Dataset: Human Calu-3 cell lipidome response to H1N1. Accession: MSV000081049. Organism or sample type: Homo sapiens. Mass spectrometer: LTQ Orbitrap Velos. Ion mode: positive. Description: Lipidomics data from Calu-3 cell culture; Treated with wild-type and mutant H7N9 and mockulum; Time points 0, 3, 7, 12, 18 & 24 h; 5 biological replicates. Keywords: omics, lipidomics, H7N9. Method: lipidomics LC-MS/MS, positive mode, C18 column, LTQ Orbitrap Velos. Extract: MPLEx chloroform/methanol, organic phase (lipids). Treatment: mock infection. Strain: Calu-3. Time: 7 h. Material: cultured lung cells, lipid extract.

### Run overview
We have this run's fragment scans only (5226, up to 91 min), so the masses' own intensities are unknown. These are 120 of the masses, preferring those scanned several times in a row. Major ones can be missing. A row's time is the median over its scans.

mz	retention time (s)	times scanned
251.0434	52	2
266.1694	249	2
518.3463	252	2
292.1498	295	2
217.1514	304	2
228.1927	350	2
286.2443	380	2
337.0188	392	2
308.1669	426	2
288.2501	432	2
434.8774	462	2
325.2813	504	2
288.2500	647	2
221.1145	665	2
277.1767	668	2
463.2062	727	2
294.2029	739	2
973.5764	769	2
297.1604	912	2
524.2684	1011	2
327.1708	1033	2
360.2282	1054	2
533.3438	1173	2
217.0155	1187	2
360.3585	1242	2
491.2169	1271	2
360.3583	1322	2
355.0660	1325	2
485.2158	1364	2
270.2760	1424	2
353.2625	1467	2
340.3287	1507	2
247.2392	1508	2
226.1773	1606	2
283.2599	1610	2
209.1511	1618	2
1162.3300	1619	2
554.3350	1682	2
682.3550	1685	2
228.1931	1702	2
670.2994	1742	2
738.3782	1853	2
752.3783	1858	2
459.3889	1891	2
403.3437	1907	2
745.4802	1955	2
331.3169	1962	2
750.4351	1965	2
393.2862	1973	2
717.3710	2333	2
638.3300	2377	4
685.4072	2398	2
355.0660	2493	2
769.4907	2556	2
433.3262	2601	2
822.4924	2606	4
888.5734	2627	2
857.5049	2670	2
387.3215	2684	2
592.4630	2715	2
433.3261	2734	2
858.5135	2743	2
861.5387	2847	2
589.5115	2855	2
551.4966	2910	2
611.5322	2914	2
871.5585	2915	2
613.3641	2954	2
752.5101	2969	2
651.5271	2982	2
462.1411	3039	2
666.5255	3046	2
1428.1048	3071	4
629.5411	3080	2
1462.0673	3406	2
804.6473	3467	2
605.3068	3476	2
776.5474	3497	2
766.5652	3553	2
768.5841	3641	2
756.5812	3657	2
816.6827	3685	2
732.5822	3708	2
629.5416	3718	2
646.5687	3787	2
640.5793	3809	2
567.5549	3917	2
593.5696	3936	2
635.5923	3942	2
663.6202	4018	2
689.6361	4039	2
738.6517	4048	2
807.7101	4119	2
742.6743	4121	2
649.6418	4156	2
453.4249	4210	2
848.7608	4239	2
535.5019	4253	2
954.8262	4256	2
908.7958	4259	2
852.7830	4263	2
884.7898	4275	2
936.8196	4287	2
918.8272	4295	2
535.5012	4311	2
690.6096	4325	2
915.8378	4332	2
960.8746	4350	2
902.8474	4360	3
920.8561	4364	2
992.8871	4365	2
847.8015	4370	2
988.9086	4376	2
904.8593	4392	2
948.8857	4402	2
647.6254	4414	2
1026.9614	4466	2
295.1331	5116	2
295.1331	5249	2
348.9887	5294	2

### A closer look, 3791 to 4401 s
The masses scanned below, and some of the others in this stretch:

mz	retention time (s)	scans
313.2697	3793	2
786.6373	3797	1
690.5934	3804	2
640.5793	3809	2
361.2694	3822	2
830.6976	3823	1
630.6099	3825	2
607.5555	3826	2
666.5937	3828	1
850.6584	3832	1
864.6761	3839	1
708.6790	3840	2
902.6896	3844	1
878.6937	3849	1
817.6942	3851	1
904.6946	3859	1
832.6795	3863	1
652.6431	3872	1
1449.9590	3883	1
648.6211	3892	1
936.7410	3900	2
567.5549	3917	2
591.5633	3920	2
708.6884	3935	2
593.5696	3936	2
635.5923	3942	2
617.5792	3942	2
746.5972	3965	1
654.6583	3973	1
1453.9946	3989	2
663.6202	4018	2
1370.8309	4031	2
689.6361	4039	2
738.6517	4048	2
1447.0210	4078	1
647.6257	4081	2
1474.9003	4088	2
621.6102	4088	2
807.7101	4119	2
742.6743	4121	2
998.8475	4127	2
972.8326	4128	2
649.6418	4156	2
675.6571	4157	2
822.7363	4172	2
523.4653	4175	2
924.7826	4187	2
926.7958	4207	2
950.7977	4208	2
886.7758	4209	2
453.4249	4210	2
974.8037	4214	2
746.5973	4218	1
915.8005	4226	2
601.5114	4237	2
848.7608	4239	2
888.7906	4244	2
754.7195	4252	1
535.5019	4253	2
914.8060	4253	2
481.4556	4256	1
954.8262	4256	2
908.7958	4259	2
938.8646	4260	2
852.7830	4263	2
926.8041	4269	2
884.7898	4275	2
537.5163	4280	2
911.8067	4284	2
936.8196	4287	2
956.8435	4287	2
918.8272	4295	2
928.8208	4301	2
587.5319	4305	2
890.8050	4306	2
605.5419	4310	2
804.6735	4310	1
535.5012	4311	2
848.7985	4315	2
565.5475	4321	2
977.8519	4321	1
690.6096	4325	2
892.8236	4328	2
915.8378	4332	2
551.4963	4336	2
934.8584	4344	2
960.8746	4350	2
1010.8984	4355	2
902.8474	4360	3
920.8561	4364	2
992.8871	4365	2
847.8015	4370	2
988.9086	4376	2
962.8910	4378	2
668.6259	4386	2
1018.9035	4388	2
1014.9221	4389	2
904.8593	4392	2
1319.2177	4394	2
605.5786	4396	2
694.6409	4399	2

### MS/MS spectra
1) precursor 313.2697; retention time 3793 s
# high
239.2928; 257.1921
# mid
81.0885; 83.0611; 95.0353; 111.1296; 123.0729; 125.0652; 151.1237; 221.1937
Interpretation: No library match. No confident formula. By mass alone: 83.0611 C4H7N2+.

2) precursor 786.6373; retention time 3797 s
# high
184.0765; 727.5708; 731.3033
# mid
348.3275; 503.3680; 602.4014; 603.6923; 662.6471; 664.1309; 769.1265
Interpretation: Best ion formula, uncertain: C45H89NO7P+.

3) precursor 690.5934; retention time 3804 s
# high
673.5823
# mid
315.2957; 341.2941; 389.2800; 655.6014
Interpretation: Likely inorganic or metal-containing ion. Estimated probability 0.80.

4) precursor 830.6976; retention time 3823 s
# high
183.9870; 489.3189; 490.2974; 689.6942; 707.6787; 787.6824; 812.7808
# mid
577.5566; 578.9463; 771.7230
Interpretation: Tentatively the lipid PC O-40:1 (C48H96NO7P, [M+H]+). This scan alone may not settle the call. Estimated probability 0.64.
Peak formulas, by exact mass: 577.5566: C38H73O3+

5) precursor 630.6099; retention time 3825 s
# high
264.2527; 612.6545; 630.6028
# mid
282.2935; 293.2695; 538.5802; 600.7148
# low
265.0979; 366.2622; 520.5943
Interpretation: Likely inorganic or metal-containing ion. This scan alone may not settle the call. Estimated probability 0.78.

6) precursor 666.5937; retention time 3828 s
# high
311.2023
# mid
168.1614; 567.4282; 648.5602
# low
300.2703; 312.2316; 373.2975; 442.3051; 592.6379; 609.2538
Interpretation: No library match. Ranked ion formulas (unconfirmed): C43H76N3O2+ 0.45.

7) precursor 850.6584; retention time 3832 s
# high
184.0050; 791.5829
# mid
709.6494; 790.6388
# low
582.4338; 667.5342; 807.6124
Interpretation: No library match. No confident formula. Losses from the precursor: C3H9N to 791.5829, C2H4O2 to 790.6388.

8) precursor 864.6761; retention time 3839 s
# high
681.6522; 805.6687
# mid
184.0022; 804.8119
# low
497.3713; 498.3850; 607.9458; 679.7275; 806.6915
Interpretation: Best ion formula, uncertain: C51H93NO7P+. What was isolated is the M+2 isotope of that ion. Estimated probability 0.63.

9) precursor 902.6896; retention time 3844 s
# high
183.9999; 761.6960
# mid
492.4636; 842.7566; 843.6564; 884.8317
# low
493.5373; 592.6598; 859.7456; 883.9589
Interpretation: Tentatively the lipid PS 44:1 (C50H96NO10P, [M+H]+). This scan alone may not settle the call. Estimated probability 0.62.
Peak formulas, by exact mass: 183.9999: C3H7NO6P+; 761.6960: C49H94O3P+

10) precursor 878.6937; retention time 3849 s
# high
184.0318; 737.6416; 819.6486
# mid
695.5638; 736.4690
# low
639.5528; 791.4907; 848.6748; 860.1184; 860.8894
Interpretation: Tentatively the lipid PC O-44:6 (C52H94NO7P, [M+H]+). What was isolated is the M+2 isotope of that ion. Estimated probability 0.52.

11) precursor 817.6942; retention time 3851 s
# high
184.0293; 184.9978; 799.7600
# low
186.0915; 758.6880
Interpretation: Best ion formula, uncertain: C47H96N2O6P+. What was isolated is the M+2 isotope of that ion. Estimated probability 0.53.

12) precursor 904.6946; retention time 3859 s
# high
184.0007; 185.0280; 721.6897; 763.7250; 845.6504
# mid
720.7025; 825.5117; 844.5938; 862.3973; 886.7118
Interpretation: Best ion formula, uncertain: C50H97NO10P+. What was isolated is the M+2 isotope of that ion. Estimated probability 0.52.

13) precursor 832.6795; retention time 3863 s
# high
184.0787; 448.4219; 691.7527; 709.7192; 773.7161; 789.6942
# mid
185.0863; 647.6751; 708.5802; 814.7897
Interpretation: Best ion formula, uncertain: C47H95NO8P+. Some main peaks are unassigned, so the spectrum may be mixed.

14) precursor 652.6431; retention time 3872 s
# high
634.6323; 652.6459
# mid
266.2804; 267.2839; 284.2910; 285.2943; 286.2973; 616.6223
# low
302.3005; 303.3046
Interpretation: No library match. Ranked ion formulas (unconfirmed): C42H86NOS+ 0.08. Losses from the precursor: H2O to 634.6323.

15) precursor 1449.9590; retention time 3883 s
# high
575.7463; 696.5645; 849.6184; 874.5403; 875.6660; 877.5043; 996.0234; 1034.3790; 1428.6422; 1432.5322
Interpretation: Best ion formula, uncertain: C80H137O22+. Some main peaks are unassigned, so the spectrum may be mixed.

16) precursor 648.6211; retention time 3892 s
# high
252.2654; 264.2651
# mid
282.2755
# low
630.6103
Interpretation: Likely inorganic or metal-containing ion. This scan alone may not settle the call. Estimated probability 0.78.

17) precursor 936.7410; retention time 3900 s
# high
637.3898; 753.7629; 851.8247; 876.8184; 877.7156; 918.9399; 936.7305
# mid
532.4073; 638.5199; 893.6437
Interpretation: Best ion formula, uncertain: C55H103NO8P+. This scan alone may not settle the call.

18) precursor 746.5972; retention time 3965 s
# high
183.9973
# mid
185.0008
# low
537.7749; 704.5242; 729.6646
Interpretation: Best ion formula, uncertain: C42H83NO7P+. What was isolated is the M+2 isotope of that ion.

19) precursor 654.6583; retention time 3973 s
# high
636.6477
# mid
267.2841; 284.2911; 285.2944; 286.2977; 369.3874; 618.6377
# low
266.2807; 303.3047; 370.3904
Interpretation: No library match. Ranked ion formulas (unconfirmed): C45H84NO+ 0.32. Losses from the precursor: H2O to 636.6477.

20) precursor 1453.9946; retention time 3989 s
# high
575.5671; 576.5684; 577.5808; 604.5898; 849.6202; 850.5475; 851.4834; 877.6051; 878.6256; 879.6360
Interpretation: Best ion formula, uncertain: C79H146NaO17P2+. What was isolated is the M+2 isotope of that ion.

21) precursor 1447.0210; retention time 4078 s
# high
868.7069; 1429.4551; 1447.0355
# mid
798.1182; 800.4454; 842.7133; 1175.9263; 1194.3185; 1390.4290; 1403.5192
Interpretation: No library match. No confident formula.

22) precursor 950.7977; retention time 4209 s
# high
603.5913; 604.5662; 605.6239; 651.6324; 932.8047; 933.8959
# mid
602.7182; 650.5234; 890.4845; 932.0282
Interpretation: Best ion formula, uncertain: C57H109NO7P+. This scan alone may not settle the call. Estimated probability 0.66.
Peak formulas, by exact mass: 604.5662: C39H74NO3+; 605.6239: C41H81O2+; 651.6324: C45H81NO+•

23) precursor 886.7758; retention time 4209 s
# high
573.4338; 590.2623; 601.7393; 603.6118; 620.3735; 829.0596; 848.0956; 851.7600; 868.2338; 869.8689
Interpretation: Best ion formula, uncertain: C56H102NO6+. What was isolated is the M+2 isotope of that ion.

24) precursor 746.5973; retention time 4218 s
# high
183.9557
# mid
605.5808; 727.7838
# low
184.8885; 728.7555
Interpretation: Best ion formula, uncertain: C42H86NO5P2+. Estimated probability 0.67.
Peak formulas, by exact mass: 183.9557: C2H4NO5P2+

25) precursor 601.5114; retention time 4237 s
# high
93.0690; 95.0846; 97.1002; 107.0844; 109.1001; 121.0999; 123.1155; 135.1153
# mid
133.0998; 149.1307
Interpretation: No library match. No confident formula. By mass alone: 93.0690 C7H9+.

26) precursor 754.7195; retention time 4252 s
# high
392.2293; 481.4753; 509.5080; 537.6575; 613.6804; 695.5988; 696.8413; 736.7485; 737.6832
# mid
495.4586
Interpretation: Best ion formula, uncertain: C52H93NNa+.

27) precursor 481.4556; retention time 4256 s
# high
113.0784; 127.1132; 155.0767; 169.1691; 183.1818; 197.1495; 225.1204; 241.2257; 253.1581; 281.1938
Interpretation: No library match. No confident formula. By mass alone: 169.1691 C10H21N2+.

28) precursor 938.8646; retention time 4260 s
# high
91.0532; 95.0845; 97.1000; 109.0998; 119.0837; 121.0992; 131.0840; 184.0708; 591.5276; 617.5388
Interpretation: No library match. No confident formula.

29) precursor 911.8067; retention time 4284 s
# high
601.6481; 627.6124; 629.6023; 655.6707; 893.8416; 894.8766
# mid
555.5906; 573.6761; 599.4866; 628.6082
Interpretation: Best ion formula, uncertain: C59H107O6+. This scan alone may not settle the call.

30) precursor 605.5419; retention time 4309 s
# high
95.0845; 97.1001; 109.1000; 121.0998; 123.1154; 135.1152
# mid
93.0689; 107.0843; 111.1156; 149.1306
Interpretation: Best ion formula, uncertain: C39H71O4+. What was isolated is the M+2 isotope of that ion.

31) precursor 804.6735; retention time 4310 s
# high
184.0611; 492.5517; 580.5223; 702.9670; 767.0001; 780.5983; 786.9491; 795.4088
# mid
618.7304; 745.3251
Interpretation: Best ion formula, uncertain: C46H93NO7P+. What was isolated is the M+2 isotope of that ion.

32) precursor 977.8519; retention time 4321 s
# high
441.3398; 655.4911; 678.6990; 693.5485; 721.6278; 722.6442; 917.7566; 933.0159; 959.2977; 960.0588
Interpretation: Best ion formula, uncertain: C64H113O6+.

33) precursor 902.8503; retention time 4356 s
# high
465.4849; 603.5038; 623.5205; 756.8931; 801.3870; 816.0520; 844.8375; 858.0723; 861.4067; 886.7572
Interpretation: Best ion formula, uncertain: C58H112NO5+. Another ion of the same compound would help confirm this. Some main peaks are unassigned, so the spectrum may be mixed.

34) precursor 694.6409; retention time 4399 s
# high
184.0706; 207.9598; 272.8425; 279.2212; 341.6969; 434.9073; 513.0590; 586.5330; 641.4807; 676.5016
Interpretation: Likely inorganic or metal-containing ion. Estimated probability 0.65.

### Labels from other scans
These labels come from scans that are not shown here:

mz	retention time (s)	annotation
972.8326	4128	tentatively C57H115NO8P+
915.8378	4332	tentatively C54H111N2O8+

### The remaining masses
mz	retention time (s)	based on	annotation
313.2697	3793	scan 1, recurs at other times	unknown (perhaps background, or a peak's tail)
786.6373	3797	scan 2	tentatively C45H89NO7P+
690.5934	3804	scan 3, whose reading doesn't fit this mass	unknown
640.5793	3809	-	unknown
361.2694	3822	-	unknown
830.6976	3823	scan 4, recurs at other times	tentatively PC O-40:1, C48H96NO7P [M+H]+ (perhaps background, or a peak's tail)
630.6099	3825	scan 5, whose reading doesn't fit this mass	unknown
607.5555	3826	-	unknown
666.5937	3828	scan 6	unknown
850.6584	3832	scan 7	unknown
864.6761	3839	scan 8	perhaps an isotope peak of C51H93NO7P+
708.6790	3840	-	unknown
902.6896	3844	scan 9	tentatively PS 44:1, C50H96NO10P [M+H]+
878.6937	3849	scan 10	perhaps an isotope peak of C52H95NO7P+
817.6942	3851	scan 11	perhaps an isotope peak of C47H96N2O6P+
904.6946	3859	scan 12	perhaps an isotope peak of C50H97NO10P+
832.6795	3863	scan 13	tentatively C47H95NO8P+ (the spectrum may be mixed)
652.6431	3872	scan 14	unknown
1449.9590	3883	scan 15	tentatively C80H137O22+ (the spectrum may be mixed)
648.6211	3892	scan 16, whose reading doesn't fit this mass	unknown
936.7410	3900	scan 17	tentatively C55H103NO8P+
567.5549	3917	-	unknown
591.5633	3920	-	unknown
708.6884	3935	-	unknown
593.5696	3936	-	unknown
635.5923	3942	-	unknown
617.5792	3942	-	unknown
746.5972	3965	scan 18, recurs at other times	perhaps an isotope peak of C42H83NO7P+ (perhaps background, or a peak's tail)
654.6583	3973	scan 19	unknown
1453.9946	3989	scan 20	perhaps an isotope peak of C79H146NaO17P2+
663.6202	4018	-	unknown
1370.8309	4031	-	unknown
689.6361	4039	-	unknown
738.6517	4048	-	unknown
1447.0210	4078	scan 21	unknown
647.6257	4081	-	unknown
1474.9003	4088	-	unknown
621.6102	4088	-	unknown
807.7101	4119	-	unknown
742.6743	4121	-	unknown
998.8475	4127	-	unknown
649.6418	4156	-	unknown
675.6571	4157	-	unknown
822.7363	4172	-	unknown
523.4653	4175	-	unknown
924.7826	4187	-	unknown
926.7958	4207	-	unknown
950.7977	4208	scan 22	tentatively C57H109NO7P+
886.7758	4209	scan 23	perhaps an isotope peak of C56H102NO6+
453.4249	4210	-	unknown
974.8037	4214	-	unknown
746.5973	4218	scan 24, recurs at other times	tentatively C42H86NO5P2+ (perhaps background, or a peak's tail)
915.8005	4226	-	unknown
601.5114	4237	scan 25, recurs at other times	unknown (perhaps background, or a peak's tail)
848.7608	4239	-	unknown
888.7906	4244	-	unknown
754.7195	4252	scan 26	tentatively C52H93NNa+
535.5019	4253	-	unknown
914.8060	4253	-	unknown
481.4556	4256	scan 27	unknown
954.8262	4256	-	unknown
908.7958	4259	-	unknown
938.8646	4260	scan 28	unknown
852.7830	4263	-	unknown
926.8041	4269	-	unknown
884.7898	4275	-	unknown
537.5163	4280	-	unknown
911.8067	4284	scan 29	tentatively C59H107O6+
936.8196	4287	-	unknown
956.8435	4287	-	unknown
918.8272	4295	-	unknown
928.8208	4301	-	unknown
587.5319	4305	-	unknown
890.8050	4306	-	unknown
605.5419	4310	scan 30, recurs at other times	perhaps an isotope peak of C39H71O4+ (perhaps background, or a peak's tail)
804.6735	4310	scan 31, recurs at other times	perhaps an isotope peak of C46H93NO7P+ (perhaps background, or a peak's tail)
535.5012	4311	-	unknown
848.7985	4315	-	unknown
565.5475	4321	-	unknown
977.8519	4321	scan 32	tentatively C64H113O6+
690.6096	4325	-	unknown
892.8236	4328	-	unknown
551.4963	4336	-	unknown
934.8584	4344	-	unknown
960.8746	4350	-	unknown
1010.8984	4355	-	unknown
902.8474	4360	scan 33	tentatively C58H112NO5+ (the spectrum may be mixed)
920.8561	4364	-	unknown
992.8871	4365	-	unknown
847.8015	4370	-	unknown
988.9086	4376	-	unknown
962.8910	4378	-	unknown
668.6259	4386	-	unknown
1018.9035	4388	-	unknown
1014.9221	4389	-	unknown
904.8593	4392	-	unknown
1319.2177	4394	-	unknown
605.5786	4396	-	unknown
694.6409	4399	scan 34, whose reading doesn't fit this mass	unknown